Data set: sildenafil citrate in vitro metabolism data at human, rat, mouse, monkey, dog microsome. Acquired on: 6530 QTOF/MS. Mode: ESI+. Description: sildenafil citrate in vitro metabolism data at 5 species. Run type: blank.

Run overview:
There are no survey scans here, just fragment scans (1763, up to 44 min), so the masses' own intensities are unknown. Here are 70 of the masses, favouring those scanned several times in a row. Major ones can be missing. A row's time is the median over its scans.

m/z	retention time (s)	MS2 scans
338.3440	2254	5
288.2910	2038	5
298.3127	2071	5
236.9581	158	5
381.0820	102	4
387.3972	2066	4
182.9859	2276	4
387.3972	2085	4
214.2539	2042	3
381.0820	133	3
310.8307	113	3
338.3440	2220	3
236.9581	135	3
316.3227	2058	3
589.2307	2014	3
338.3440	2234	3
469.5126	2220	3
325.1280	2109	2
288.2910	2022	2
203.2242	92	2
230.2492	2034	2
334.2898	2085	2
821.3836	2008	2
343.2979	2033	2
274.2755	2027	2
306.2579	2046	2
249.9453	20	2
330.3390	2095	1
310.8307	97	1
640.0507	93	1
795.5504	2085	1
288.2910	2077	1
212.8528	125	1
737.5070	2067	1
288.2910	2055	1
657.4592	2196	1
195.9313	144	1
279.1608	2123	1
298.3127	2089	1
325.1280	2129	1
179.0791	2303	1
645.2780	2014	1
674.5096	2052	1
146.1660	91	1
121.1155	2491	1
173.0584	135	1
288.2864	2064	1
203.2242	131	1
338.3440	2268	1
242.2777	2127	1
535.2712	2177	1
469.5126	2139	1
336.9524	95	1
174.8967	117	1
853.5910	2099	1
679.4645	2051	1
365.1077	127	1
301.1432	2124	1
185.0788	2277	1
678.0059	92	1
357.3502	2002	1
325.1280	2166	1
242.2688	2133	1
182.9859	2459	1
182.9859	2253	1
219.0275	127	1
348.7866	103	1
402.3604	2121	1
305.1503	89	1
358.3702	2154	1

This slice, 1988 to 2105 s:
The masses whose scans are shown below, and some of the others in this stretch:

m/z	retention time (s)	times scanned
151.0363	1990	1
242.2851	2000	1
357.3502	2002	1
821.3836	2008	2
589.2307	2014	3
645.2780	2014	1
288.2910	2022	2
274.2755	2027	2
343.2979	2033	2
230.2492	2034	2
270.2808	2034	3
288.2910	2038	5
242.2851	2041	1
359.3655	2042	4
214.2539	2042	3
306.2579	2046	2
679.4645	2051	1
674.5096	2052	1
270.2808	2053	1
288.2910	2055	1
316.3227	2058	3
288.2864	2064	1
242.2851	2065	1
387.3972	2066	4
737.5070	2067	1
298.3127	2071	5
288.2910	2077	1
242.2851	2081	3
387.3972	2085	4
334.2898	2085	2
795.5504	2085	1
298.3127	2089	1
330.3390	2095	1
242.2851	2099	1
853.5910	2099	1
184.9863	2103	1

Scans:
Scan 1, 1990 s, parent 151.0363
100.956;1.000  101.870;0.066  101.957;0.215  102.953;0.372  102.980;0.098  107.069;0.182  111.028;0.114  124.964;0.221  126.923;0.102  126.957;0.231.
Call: Likely inorganic or metal-containing ion. Estimated probability 0.80.

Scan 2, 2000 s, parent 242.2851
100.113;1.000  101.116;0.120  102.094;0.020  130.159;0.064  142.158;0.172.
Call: Tentative formulas, best first: C16H36N+, score 0.73. Assuming C16H36N+: fragments: 130.159 C8H20N+, 100.113 C6H14N+. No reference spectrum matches.

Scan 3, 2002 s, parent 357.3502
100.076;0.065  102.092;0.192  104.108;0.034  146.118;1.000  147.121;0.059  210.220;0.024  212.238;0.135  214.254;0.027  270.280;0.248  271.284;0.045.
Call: Tentative formulas, best first: C21H45N2O2+, score 0.34. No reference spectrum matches.

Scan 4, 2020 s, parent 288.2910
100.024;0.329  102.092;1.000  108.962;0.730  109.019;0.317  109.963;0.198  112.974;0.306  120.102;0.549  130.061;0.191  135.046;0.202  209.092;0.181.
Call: Composition C17H38NO2+; not identified further. Some main peaks are unassigned, so the spectrum may be mixed.

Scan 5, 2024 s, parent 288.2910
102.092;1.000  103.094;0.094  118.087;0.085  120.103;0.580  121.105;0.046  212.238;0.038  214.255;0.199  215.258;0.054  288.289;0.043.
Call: Ion C17H38NO2+, likely [M]+ of C17H38NO2; structure open. Estimated probability 0.96. Class: Organonitrogen compounds.
Peak assignments:
  102.092 = C5H12NO+
  118.087 = C5H12NO2+
  120.103 = C5H14NO2+
  214.255 = C14H32N+
  288.289 = C17H38NO2+ (precursor)
Ranked candidates for C17H38NO2 [M]+:
  dodecyl-bis(2-hydroxyethyl)-methylazanium, CCCCCCCCCCCC[N+](C)(CCO)CCO 0.24
  2,3-dihydroxypropyl-dodecyl-dimethylazanium, CCCCCCCCCCCC[N+](C)(C)CC(O)CO 0.16
  not listed 0.60

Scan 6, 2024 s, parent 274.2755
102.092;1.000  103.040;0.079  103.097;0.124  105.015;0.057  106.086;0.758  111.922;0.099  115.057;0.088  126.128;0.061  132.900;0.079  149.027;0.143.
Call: Composition C16H36NO2+; not identified further. Estimated probability 0.99.
Peak assignments:
  102.092 = C5H12NO+
  106.086 = C4H12NO2+
  126.128 = C8H16N+

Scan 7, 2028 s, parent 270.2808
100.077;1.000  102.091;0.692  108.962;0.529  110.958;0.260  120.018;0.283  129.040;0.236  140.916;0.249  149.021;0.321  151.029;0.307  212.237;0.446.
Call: Ion formula probably C17H36NO+. Some main peaks are unassigned, so the spectrum may be mixed.

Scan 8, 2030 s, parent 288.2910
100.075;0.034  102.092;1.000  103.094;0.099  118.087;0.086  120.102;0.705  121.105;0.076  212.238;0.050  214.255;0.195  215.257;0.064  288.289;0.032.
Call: Ion C17H38NO2+, likely [M]+ of C17H38NO2; structure open. Estimated probability 0.95. Class: Organonitrogen compounds.
Peak assignments:
  102.092 = C5H12NO+
  118.087 = C5H12NO2+
  120.102 = C5H14NO2+
  212.238 = C14H30N+
  214.255 = C14H32N+
  288.289 = C17H38NO2+ (precursor)
Ranked candidates for C17H38NO2 [M]+:
  dodecyl-bis(2-hydroxyethyl)-methylazanium, CCCCCCCCCCCC[N+](C)(CCO)CCO 0.24
  2,3-dihydroxypropyl-dodecyl-dimethylazanium, CCCCCCCCCCCC[N+](C)(C)CC(O)CO 0.16
  not listed 0.60

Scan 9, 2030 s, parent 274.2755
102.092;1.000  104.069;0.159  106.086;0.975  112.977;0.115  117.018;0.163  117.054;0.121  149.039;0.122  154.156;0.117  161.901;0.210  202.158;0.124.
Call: Composition C16H36NO2+; not identified further. Estimated probability 0.97.
Peak assignments:
  102.092 = C5H12NO+
  106.086 = C4H12NO2+

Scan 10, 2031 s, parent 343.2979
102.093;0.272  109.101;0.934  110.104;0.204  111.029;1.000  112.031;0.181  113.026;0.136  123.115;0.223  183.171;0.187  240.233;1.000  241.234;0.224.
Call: Composition C19H39N2O3+; not identified further. Estimated probability 0.93. Class: Carboxylic acids and derivatives. A better scan would help confirm this.
Peak assignments:
  102.093 = C5H12NO+
  109.101 = C8H13+
  240.233 = C15H30NO+

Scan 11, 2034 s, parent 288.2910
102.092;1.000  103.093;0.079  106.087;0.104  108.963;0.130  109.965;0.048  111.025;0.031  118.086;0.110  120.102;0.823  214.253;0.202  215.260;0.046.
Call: Ion C17H38NO2+, likely [M]+ of C17H38NO2; structure open. Estimated probability 0.92. Class: Organonitrogen compounds.
Peak assignments:
  102.092 = C5H12NO+
  106.087 = C4H12NO2+
  118.086 = C5H12NO2+
  120.102 = C5H14NO2+
  214.253 = C14H32N+
Ranked candidates for C17H38NO2 [M]+:
  dodecyl-bis(2-hydroxyethyl)-methylazanium, CCCCCCCCCCCC[N+](C)(CCO)CCO 0.24
  2,3-dihydroxypropyl-dodecyl-dimethylazanium, CCCCCCCCCCCC[N+](C)(C)CC(O)CO 0.16
  not listed 0.60

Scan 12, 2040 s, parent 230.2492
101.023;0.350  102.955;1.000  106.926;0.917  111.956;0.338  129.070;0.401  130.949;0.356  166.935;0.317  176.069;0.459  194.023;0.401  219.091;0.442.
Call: No confident formula. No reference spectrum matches.

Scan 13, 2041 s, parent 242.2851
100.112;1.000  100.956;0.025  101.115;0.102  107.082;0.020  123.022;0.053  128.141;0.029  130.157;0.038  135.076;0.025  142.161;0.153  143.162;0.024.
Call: Tentative formulas, best first: C16H36N+, score 0.09. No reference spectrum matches.

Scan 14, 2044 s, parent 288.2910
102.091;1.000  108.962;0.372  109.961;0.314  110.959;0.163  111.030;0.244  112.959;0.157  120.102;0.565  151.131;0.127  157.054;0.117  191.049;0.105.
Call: Ion C17H38NO2+, likely [M+H]+ of C17H37NO2; structure open.

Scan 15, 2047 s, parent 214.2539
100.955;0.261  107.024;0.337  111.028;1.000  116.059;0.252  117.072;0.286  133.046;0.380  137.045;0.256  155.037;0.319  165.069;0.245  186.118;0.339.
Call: Ion formula probably C14H32N+. Some main peaks are unassigned, so the spectrum may be mixed.

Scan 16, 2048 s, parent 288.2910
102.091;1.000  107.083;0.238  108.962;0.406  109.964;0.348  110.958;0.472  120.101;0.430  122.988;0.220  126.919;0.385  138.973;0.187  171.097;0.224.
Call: Ion formula probably C17H38NO2+. Some main peaks are unassigned, so the spectrum may be mixed.

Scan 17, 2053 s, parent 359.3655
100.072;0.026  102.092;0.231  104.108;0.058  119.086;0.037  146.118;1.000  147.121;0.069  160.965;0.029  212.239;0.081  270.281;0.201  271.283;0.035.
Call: Tentative formulas, best first: C21H47N2O2+, score 0.29. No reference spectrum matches.

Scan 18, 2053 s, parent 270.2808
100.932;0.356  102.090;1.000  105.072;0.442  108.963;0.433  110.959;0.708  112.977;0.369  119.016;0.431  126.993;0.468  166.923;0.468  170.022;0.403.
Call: Ion formula probably C17H36NO+. Another ion of the same compound would help confirm this. Some main peaks are unassigned, so the spectrum may be mixed.

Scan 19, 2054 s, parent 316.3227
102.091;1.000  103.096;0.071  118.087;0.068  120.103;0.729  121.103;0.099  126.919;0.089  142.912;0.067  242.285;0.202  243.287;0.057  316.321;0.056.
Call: Tentatively 2,3-dihydroxypropyl-dimethyl-tetradecylazanium, CCCCCCCCCCCCCC[N+](C)(C)CC(O)CO or a related isomer (C19H42NO2, [M]+). Estimated probability 0.51. Class: Organonitrogen compounds.
Peak assignments:
  102.091 = C5H12NO+
  118.087 = C5H12NO2+
  120.103 = C5H14NO2+
  242.285 = C16H36N+
  316.321 = C19H42NO2+ (precursor)
Ranked candidates for C19H42NO2 [M]+:
  2,3-dihydroxypropyl-dimethyl-tetradecylazanium, CCCCCCCCCCCCCC[N+](C)(C)CC(O)CO 0.39
  not listed 0.61

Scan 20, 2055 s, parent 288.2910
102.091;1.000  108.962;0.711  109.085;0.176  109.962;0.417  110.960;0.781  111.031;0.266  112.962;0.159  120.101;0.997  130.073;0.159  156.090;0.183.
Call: Ion formula probably C17H38NO2+. Some main peaks are unassigned, so the spectrum may be mixed.

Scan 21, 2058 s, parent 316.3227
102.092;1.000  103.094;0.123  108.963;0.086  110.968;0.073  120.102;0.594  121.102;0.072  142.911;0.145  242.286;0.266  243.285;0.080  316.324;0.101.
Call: Tentatively 2,3-dihydroxypropyl-dimethyl-tetradecylazanium, CCCCCCCCCCCCCC[N+](C)(C)CC(O)CO or a related isomer (C19H42NO2, [M]+). Estimated probability 0.50. Class: Organonitrogen compounds.
Peak assignments:
  102.092 = C5H12NO+
  120.102 = C5H14NO2+
  121.102 = C9H13+
  242.286 = C16H36N+
  316.324 = C19H42NO2+ (precursor)
Ranked candidates for C19H42NO2 [M]+:
  2,3-dihydroxypropyl-dimethyl-tetradecylazanium, CCCCCCCCCCCCCC[N+](C)(C)CC(O)CO 0.39
  not listed 0.61

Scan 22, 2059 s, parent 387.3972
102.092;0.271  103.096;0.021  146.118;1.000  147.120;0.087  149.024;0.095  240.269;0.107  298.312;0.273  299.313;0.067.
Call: Tentative formulas, best first: C23H51N2O2+, score 0.20. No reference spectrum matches.

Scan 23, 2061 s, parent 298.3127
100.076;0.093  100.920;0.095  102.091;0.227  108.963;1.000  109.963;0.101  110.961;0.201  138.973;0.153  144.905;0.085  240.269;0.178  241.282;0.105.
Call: Ion formula probably C19H40NO+. Another ion of the same compound would help confirm this. Some main peaks are unassigned, so the spectrum may be mixed.

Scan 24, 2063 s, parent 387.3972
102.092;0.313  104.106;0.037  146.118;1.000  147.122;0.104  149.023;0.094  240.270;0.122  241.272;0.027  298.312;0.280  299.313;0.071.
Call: Tentative formulas, best first: C23H51N2O2+, score 0.24. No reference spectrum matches.

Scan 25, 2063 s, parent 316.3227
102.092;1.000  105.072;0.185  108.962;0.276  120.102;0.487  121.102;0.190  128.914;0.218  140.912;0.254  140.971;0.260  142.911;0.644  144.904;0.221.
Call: Ion formula probably C19H42NO2+. Some main peaks are unassigned, so the spectrum may be mixed.

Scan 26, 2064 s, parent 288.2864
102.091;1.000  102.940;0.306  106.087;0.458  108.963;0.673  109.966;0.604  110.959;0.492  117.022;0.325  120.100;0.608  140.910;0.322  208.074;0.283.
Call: No confident formula. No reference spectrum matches.

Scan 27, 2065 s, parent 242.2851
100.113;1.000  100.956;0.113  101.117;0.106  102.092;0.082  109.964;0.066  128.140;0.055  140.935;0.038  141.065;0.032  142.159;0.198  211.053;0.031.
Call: Ion formula probably C16H36N+. Possibly formed in the source. Estimated probability 0.79.
Peak assignments:
  100.113 = C6H14N+
  142.159 = C9H20N+

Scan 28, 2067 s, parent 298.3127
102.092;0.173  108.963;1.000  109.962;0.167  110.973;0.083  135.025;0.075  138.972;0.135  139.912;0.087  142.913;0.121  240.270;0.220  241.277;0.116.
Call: Ion formula probably C19H40NO+. Another ion of the same compound would help confirm this. Some main peaks are unassigned, so the spectrum may be mixed.

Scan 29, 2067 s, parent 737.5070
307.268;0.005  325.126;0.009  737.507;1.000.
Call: Ion formula probably C36H74NaO13+. Another ion of the same compound would help confirm this.

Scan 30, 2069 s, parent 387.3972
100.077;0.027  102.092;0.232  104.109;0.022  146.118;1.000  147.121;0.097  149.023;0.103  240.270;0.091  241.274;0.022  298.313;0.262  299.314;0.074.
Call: Tentative formulas, best first: C23H51N2O2+, score 0.08. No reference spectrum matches.

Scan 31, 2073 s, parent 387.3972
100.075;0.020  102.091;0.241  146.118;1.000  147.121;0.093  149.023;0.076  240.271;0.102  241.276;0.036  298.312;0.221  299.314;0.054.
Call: Tentative formulas, best first: C23H51N2O2+, score 0.21. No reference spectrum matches.

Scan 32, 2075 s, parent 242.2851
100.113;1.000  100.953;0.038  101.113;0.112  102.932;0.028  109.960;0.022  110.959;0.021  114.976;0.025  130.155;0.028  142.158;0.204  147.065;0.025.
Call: Tentative formulas, best first: C16H36N+, score 0.08. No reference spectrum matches.

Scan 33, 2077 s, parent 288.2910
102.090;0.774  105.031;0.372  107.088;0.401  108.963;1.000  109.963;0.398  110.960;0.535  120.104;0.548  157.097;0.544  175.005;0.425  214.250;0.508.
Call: Ion formula probably C17H38NO2+. Some main peaks are unassigned, so the spectrum may be mixed.

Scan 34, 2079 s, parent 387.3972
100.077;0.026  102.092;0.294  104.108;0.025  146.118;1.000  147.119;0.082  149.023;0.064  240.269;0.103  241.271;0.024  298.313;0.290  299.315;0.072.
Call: Tentative formulas, best first: C23H51N2O2+, score 0.14. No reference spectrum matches.

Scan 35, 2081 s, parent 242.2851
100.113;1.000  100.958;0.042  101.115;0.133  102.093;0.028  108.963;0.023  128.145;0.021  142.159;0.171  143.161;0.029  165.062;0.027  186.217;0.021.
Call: Tentative formulas, best first: C16H36N+, score 0.52. Assuming C16H36N+: assigned ions: 142.159 C9H20N+, 100.113 C6H14N+. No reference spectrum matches.

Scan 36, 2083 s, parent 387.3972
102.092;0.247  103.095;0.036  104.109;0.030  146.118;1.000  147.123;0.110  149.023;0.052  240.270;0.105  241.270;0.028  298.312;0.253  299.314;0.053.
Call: Tentative formulas, best first: C23H51N2O2+, score 0.26. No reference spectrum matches.

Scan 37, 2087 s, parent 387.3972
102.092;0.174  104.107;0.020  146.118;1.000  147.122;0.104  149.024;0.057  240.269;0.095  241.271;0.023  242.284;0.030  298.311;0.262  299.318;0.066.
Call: Tentative formulas, best first: C23H51N2O2+, score 0.18. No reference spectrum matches.

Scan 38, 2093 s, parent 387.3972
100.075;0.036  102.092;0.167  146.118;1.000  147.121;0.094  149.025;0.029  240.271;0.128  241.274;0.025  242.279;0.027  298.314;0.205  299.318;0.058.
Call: Tentative formulas, best first: C23H51N2O2+, score 0.12. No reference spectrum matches.

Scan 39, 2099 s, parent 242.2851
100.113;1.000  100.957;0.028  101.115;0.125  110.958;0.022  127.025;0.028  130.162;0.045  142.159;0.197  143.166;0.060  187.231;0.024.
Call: Tentative formulas, best first: C16H36N+, score 0.19. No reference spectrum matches.

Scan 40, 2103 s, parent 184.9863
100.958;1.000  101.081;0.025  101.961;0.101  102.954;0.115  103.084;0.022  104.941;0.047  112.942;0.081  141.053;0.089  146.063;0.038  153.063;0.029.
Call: Likely inorganic or metal-containing ion. A better scan would help confirm this. Estimated probability 0.78.

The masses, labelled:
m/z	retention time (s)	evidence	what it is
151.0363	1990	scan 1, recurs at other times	probably an inorganic or metal-containing ion (perhaps background, or a peak's tail)
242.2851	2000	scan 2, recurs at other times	unknown (perhaps background, or a peak's tail)
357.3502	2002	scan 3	unknown
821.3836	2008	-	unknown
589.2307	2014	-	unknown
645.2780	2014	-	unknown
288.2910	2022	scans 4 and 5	probably C17H38NO2 [M]+
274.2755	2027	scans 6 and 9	C16H36NO2+
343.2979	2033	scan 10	probably C19H39N2O3+
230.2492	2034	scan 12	unknown
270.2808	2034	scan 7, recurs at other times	tentatively C17H36NO+ (the spectrum may be mixed) (perhaps background, or a peak's tail)
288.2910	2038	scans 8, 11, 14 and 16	probably C17H38NO2 [M]+
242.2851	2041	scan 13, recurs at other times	unknown (perhaps background, or a peak's tail)
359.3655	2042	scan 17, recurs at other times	unknown (perhaps background, or a peak's tail)
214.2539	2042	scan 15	tentatively C14H32N+ (the spectrum may be mixed)
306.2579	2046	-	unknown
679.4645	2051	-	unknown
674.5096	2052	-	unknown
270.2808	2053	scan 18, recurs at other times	tentatively C17H36NO+ (the spectrum may be mixed) (perhaps background, or a peak's tail)
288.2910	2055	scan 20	tentatively C17H38NO2+ (the spectrum may be mixed)
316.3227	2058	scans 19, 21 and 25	tentatively 2,3-dihydroxypropyl-dimethyl-tetradecylazanium or an isomer, C19H42NO2 [M]+
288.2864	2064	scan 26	unknown
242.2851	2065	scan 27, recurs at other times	tentatively C16H36N+ (perhaps background, or a peak's tail)
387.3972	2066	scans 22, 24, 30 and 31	unknown
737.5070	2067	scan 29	tentatively C36H74NaO13+
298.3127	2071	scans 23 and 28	tentatively C19H40NO+ (the spectrum may be mixed)
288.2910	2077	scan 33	tentatively C17H38NO2+ (the spectrum may be mixed)
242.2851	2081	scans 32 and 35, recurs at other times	unknown (perhaps background, or a peak's tail)
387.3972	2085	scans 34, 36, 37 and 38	unknown
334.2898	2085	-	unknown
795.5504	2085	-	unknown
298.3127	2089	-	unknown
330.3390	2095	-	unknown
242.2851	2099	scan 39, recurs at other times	unknown (perhaps background, or a peak's tail)
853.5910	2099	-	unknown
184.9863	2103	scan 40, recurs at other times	probably an inorganic or metal-containing ion (perhaps background, or a peak's tail)